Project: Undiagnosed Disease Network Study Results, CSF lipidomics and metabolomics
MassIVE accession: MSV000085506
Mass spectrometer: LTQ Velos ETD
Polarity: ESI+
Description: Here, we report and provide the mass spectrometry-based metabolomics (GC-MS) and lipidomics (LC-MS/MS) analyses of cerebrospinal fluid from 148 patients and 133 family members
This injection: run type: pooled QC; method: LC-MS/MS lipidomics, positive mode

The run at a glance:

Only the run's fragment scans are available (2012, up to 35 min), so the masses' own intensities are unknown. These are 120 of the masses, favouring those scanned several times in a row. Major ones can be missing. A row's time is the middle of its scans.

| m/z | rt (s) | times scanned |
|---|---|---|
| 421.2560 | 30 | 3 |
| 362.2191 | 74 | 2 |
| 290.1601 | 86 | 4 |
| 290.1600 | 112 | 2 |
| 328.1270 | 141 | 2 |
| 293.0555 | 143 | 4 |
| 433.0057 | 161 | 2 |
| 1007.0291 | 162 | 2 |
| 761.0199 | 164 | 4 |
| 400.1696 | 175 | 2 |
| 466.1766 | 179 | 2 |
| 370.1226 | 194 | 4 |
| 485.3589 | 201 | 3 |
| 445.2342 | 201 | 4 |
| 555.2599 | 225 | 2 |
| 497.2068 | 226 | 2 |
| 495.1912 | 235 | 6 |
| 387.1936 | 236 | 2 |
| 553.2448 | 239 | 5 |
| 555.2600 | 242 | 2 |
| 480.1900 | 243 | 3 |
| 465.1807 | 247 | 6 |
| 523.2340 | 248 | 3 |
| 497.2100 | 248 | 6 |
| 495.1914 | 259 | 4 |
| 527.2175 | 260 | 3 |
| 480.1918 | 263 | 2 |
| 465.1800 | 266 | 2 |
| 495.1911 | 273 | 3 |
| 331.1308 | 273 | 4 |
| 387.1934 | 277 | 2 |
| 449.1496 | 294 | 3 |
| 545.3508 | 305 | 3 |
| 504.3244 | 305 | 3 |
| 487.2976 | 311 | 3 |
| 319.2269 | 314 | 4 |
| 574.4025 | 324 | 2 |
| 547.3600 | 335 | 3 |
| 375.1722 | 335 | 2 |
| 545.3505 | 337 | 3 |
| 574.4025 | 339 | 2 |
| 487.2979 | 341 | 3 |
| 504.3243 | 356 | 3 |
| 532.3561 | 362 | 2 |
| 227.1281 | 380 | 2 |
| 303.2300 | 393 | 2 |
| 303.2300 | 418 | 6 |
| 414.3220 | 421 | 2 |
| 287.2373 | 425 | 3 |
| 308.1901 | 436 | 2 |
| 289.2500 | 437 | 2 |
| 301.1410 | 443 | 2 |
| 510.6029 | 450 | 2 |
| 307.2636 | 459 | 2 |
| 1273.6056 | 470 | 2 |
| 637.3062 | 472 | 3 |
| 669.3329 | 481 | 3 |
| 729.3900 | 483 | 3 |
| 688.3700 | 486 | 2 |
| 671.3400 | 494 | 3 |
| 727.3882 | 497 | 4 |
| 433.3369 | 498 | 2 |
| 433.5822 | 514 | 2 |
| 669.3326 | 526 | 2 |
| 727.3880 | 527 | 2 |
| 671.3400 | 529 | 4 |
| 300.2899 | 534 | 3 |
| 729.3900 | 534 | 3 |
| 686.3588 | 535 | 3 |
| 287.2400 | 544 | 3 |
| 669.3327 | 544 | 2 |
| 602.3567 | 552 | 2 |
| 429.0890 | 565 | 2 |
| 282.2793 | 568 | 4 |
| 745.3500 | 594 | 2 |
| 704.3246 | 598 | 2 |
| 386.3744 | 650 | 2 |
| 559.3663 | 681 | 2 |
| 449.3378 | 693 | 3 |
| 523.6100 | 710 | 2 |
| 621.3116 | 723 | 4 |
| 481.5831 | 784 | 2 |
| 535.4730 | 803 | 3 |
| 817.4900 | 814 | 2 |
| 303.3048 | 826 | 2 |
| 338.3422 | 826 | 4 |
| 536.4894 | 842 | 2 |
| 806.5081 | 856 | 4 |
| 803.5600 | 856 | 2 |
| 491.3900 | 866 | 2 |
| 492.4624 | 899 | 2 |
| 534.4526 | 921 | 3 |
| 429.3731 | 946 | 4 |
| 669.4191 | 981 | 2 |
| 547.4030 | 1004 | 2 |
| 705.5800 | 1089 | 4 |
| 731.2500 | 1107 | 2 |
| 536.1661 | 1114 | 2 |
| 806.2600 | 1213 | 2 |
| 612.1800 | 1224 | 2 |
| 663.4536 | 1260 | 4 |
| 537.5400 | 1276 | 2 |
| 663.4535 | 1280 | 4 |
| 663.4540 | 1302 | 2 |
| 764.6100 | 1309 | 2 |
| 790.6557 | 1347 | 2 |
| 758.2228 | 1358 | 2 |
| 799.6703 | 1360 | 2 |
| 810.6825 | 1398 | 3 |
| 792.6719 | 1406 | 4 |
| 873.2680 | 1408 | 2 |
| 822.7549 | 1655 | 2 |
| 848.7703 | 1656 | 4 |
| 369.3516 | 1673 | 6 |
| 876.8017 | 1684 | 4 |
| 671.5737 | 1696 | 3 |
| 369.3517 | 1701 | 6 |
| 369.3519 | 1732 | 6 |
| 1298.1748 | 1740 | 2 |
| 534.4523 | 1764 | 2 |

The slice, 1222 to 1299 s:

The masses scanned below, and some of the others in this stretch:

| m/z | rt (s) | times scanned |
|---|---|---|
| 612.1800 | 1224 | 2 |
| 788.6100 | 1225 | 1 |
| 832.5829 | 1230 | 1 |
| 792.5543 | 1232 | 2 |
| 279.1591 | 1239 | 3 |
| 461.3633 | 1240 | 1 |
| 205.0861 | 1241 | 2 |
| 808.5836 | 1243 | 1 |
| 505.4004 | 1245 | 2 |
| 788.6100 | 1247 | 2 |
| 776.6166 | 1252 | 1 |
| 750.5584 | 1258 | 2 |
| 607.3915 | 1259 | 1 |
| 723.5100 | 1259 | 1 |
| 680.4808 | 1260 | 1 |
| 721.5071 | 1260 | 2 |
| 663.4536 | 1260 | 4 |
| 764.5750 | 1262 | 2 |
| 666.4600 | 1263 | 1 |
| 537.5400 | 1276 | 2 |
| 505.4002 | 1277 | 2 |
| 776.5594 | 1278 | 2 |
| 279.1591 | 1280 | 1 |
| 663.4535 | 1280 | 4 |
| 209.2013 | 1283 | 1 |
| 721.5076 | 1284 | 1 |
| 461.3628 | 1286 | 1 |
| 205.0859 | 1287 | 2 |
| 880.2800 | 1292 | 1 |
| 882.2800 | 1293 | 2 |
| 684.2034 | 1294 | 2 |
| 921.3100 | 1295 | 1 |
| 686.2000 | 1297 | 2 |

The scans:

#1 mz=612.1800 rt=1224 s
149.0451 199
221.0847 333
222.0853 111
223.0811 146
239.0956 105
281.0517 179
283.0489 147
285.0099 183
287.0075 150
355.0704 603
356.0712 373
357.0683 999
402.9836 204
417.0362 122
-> Low-mass fragments fit 149.0451 C5H9O5+.

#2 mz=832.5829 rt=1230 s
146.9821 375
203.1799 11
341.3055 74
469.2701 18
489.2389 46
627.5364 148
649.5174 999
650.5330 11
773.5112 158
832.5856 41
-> A weak lead: PC 38:4, C46H84NO8P, [M+Na]+. Estimated probability 0.50.
Peaks: 146.9821: C2H5NaO4P+; 341.3055: C21H41O3+; 489.2389: C25H39NaO6P+; 627.5364: C41H71O4+; 773.5112: C43H75NaO8P+ loss of C3H9N; 832.5856: precursor

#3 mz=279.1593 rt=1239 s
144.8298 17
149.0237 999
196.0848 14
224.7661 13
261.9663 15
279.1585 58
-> C16H23O4+; most likely C16H22O4 as [M+H]+. No structure assigned. Estimated probability 0.77. Class: Benzene and substituted derivatives.
Peaks: 149.0237: C8H5O3+ loss of C8H18O; 279.1585: precursor
Possible structures for C16H22O4 [M+H]+ (probability): 0.28 Dibutyl phthalate, CCCCOC(=O)c1ccccc1C(=O)OCCCC; 0.08 Octyl hydrogen phthalate, CCCCCCCCOC(=O)c1ccccc1C(=O)O; 0.07 Diisobutyl phthalate, CC(C)COC(=O)c1ccccc1C(=O)OCC(C)C; 0.57 other

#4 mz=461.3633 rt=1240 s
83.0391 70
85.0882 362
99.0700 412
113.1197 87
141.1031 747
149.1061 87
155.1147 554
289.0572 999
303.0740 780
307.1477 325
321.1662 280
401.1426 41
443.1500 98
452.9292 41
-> Composition C29H49O4+; not identified further. A better scan would help confirm this. Much of the strong signal is not assigned to this ion.

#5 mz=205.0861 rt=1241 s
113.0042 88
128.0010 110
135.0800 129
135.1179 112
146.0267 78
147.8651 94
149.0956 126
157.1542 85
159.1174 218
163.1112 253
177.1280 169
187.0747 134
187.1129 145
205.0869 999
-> Ion formula probably C12H13O3+. A better scan would help confirm this.

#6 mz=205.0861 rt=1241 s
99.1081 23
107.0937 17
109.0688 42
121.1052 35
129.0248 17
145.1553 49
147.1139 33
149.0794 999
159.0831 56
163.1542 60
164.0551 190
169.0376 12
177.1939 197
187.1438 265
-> Ion formula probably C12H13O3+. A better scan would help confirm this. Much of the strong signal is not assigned to this ion.

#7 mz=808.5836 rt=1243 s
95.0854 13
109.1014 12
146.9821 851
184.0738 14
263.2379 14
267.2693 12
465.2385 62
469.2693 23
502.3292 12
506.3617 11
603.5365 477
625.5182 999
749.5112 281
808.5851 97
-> Ion formula probably C44H84NNaO8P+. Estimated probability 0.64. Class: Glycerophospholipids.
Peaks: 146.9821: C2H5NaO4P+; 465.2385: C23H39NaO6P+; 603.5365: C39H71O4+; 749.5112: C41H75NaO8P+ loss of C3H9N; 808.5851: precursor

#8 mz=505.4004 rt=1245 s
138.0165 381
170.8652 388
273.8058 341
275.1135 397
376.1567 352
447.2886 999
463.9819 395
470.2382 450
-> Ion formula probably C30H53N2O4+. A better scan would help confirm this. Much of the strong signal is not assigned to this ion.

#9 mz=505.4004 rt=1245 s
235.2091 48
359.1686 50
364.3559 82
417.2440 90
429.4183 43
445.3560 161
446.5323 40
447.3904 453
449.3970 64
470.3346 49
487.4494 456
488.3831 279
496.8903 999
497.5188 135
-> Ion formula probably C30H53N2O4+. A better scan would help confirm this.

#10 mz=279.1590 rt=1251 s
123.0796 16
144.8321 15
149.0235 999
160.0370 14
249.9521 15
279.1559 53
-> C16H23O4+; most likely C16H22O4 as [M+H]+. No structure assigned. Estimated probability 0.87. Class: Benzene and substituted derivatives.
Peaks: 149.0235: C8H5O3+ loss of C8H18O

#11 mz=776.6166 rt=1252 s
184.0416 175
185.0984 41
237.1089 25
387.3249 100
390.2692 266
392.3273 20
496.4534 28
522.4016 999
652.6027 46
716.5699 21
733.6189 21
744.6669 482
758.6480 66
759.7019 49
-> Ion formula probably C43H87NO8P+. A better scan would help confirm this.

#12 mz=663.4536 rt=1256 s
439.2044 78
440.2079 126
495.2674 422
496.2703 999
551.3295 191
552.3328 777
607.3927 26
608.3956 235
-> [M+H]+ of C42H63O4P, probably Tris(2,4-di-tert-butylphenyl)phosphate, CC(C)(C)c1ccc(OP(=O)(Oc2ccc(C(C)(C)C)cc2C(C)(C)C)Oc2ccc(C(C)(C)C)cc2C(C)(C)C)c(C(C)(C)C)c1.

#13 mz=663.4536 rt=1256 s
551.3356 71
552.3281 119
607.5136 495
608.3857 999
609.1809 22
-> Composition C42H64O4P+; not identified further. A better scan would help confirm this. Much of the strong signal is not assigned to this ion.

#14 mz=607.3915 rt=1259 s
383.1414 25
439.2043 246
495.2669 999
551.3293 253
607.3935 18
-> C38H56O4P+; most likely C38H55O4P as [M+H]+. No structure assigned. Estimated probability 0.88. Class: Organic phosphoric acids and derivatives.
Peaks: 439.2043: C26H32O4P+ loss of C12H24; 495.2669: C30H40O4P+ loss of C8H16; 551.3293: C34H48O4P+ loss of C4H8; 607.3935: precursor
Possible structures for C38H55O4P [M+H]+ (probability): 0.16 CC(C)(C)c1ccc(OP(=O)(Oc2ccc(C(C)(C)C)cc2C(C)(C)C)Oc2ccc(C(C)(C)C)cc2C(C)(C)C)cc1 (in silico); 0.04 (2-tert-butylphenyl) bis(2,4-ditert-butylphenyl) phosphate, CC(C)(C)c1ccc(OP(=O)(Oc2ccccc2C(C)(C)C)Oc2ccc(C(C)(C)C)cc2C(C)(C)C)c(C(C)(C)C)c1; 0.80 other

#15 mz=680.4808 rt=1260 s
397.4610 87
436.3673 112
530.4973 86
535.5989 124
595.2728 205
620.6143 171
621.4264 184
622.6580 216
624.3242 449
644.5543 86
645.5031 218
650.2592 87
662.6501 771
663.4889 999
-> Ion formula probably C42H67NO4P+. This ion alone may not settle the call.

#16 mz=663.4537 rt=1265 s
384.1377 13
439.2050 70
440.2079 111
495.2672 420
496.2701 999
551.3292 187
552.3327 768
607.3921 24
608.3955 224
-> [M+H]+ of C42H63O4P, probably Tris(2,4-di-tert-butylphenyl)phosphate, CC(C)(C)c1ccc(OP(=O)(Oc2ccc(C(C)(C)C)cc2C(C)(C)C)Oc2ccc(C(C)(C)C)cc2C(C)(C)C)c(C(C)(C)C)c1.

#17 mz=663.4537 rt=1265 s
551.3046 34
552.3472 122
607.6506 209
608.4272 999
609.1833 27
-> Composition C42H64O4P+; not identified further. A better scan would help confirm this.

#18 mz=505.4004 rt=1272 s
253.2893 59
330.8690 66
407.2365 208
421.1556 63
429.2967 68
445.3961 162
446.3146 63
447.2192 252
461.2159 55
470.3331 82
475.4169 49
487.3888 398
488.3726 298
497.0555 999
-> Ion formula probably C30H53N2O4+.

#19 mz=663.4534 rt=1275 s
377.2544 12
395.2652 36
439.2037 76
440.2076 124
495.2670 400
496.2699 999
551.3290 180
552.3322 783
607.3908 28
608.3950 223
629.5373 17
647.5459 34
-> [M+H]+ of C42H63O4P, probably Tris(2,4-di-tert-butylphenyl)phosphate, CC(C)(C)c1ccc(OP(=O)(Oc2ccc(C(C)(C)C)cc2C(C)(C)C)Oc2ccc(C(C)(C)C)cc2C(C)(C)C)c(C(C)(C)C)c1.

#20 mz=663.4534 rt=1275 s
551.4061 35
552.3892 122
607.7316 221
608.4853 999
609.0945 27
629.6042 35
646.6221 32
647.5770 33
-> Composition C42H64O4P+; not identified further. A better scan would help confirm this.

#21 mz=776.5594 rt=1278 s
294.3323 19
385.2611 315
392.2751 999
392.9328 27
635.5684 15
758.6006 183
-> Ion formula probably C45H79NO7P+. A better scan would help confirm this.

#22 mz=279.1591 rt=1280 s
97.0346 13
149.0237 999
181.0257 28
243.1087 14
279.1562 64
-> C16H23O4+; most likely C16H22O4 as [M+H]+. No structure assigned. Estimated probability 0.81. Class: Benzene and substituted derivatives.
Peaks: 149.0237: C8H5O3+ loss of C8H18O
Possible structures for C16H22O4 [M+H]+ (probability): 0.27 Dibutyl phthalate, CCCCOC(=O)c1ccccc1C(=O)OCCCC; 0.07 Octyl hydrogen phthalate, CCCCCCCCOC(=O)c1ccccc1C(=O)O; 0.06 Diisobutyl phthalate, CC(C)COC(=O)c1ccccc1C(=O)OCC(C)C; 0.60 other

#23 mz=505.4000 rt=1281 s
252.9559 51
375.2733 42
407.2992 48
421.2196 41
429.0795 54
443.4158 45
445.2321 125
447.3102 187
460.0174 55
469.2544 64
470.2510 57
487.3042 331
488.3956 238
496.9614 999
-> Ion formula probably C30H53N2O4+. A better scan would help confirm this.

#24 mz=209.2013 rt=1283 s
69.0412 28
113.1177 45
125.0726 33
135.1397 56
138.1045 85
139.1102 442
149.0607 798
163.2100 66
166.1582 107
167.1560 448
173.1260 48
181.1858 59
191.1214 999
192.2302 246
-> Composition C13H25N2+; not identified further. A better scan would help confirm this.

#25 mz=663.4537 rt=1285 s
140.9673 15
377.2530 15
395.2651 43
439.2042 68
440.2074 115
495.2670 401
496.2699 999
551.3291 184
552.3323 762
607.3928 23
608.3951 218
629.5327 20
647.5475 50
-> [M+H]+ of C42H63O4P, probably Tris(2,4-di-tert-butylphenyl)phosphate, CC(C)(C)c1ccc(OP(=O)(Oc2ccc(C(C)(C)C)cc2C(C)(C)C)Oc2ccc(C(C)(C)C)cc2C(C)(C)C)c(C(C)(C)C)c1.

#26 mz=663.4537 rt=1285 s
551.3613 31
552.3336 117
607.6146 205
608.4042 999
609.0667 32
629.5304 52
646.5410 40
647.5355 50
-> Composition C42H64O4P+; not identified further. A better scan would help confirm this.

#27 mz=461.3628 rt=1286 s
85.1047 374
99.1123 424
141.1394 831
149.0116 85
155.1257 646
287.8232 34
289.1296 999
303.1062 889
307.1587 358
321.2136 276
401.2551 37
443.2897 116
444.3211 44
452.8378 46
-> Composition C29H49O4+; not identified further. A better scan would help confirm this. Much of the strong signal is not assigned to this ion.

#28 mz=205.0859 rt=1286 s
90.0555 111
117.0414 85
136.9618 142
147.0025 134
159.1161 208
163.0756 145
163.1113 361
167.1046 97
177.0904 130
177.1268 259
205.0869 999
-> Composition C12H13O3+; not identified further. A better scan would help confirm this.

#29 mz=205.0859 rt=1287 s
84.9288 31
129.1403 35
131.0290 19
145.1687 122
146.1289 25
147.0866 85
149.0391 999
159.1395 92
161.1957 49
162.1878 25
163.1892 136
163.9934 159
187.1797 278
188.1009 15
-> Ion formula probably C12H13O3+.

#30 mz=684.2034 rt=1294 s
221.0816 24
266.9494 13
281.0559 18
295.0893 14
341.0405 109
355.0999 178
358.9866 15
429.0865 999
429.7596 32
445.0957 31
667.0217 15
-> Reads as siloxane background ion. A better scan would help confirm this. Estimated probability 0.93.

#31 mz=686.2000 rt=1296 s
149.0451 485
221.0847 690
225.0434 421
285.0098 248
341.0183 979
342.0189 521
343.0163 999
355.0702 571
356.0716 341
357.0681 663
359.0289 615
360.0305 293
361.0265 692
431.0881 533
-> Low-mass fragments fit 149.0451 C5H9O5+.

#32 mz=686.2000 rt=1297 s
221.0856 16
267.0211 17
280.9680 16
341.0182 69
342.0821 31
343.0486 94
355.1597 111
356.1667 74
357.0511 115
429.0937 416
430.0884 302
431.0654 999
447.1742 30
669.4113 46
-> Reads as siloxane background ion. A better scan would help confirm this. Estimated probability 0.93.

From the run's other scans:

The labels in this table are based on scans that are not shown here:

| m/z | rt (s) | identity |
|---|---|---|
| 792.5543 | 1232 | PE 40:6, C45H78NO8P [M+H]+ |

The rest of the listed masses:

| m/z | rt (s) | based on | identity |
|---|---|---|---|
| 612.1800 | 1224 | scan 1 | unknown |
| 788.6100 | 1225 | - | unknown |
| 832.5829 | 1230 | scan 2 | tentatively PC 38:4, C46H84NO8P [M+Na]+ |
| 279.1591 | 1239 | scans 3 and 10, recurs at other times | probably C16H22O4 [M+H]+ (perhaps background, or a peak's tail) |
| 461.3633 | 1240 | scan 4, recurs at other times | probably C29H49O4+ (the spectrum may be mixed) (perhaps background, or a peak's tail) |
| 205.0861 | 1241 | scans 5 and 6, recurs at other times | tentatively C12H13O3+ (perhaps background, or a peak's tail) |
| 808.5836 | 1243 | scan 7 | tentatively C44H84NNaO8P+ |
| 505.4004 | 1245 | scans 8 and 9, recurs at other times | tentatively C30H53N2O4+ (the spectrum may be mixed) (perhaps background, or a peak's tail) |
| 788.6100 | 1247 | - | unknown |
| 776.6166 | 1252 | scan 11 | tentatively C43H87NO8P+ |
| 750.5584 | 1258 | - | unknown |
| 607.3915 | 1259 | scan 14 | probably C38H55O4P [M+H]+ |
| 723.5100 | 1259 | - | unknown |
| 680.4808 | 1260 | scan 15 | tentatively C42H67NO4P+ |
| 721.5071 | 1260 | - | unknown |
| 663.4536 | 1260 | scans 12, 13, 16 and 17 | likely Tris(2,4-di-tert-butylphenyl)phosphate, C42H63O4P [M+H]+, usually a lab contaminant |
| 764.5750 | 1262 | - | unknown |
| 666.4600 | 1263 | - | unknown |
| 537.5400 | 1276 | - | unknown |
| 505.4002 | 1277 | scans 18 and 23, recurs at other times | tentatively C30H53N2O4+ (perhaps background, or a peak's tail) |
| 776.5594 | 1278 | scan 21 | tentatively C45H79NO7P+ |
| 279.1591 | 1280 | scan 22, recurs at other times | probably C16H22O4 [M+H]+ (perhaps background, or a peak's tail) |
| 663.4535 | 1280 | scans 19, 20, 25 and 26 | likely Tris(2,4-di-tert-butylphenyl)phosphate, C42H63O4P [M+H]+, usually a lab contaminant |
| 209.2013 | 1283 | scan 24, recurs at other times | probably C13H25N2+ (perhaps background, or a peak's tail) |
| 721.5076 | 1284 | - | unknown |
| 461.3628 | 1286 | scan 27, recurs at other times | probably C29H49O4+ (the spectrum may be mixed) (perhaps background, or a peak's tail) |
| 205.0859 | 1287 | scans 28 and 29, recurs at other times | probably C12H13O3+ (perhaps background, or a peak's tail) |
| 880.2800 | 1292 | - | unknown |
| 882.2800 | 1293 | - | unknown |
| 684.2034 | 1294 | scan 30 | probably a siloxane background ion |
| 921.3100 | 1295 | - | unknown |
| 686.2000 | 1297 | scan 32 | probably a siloxane background ion |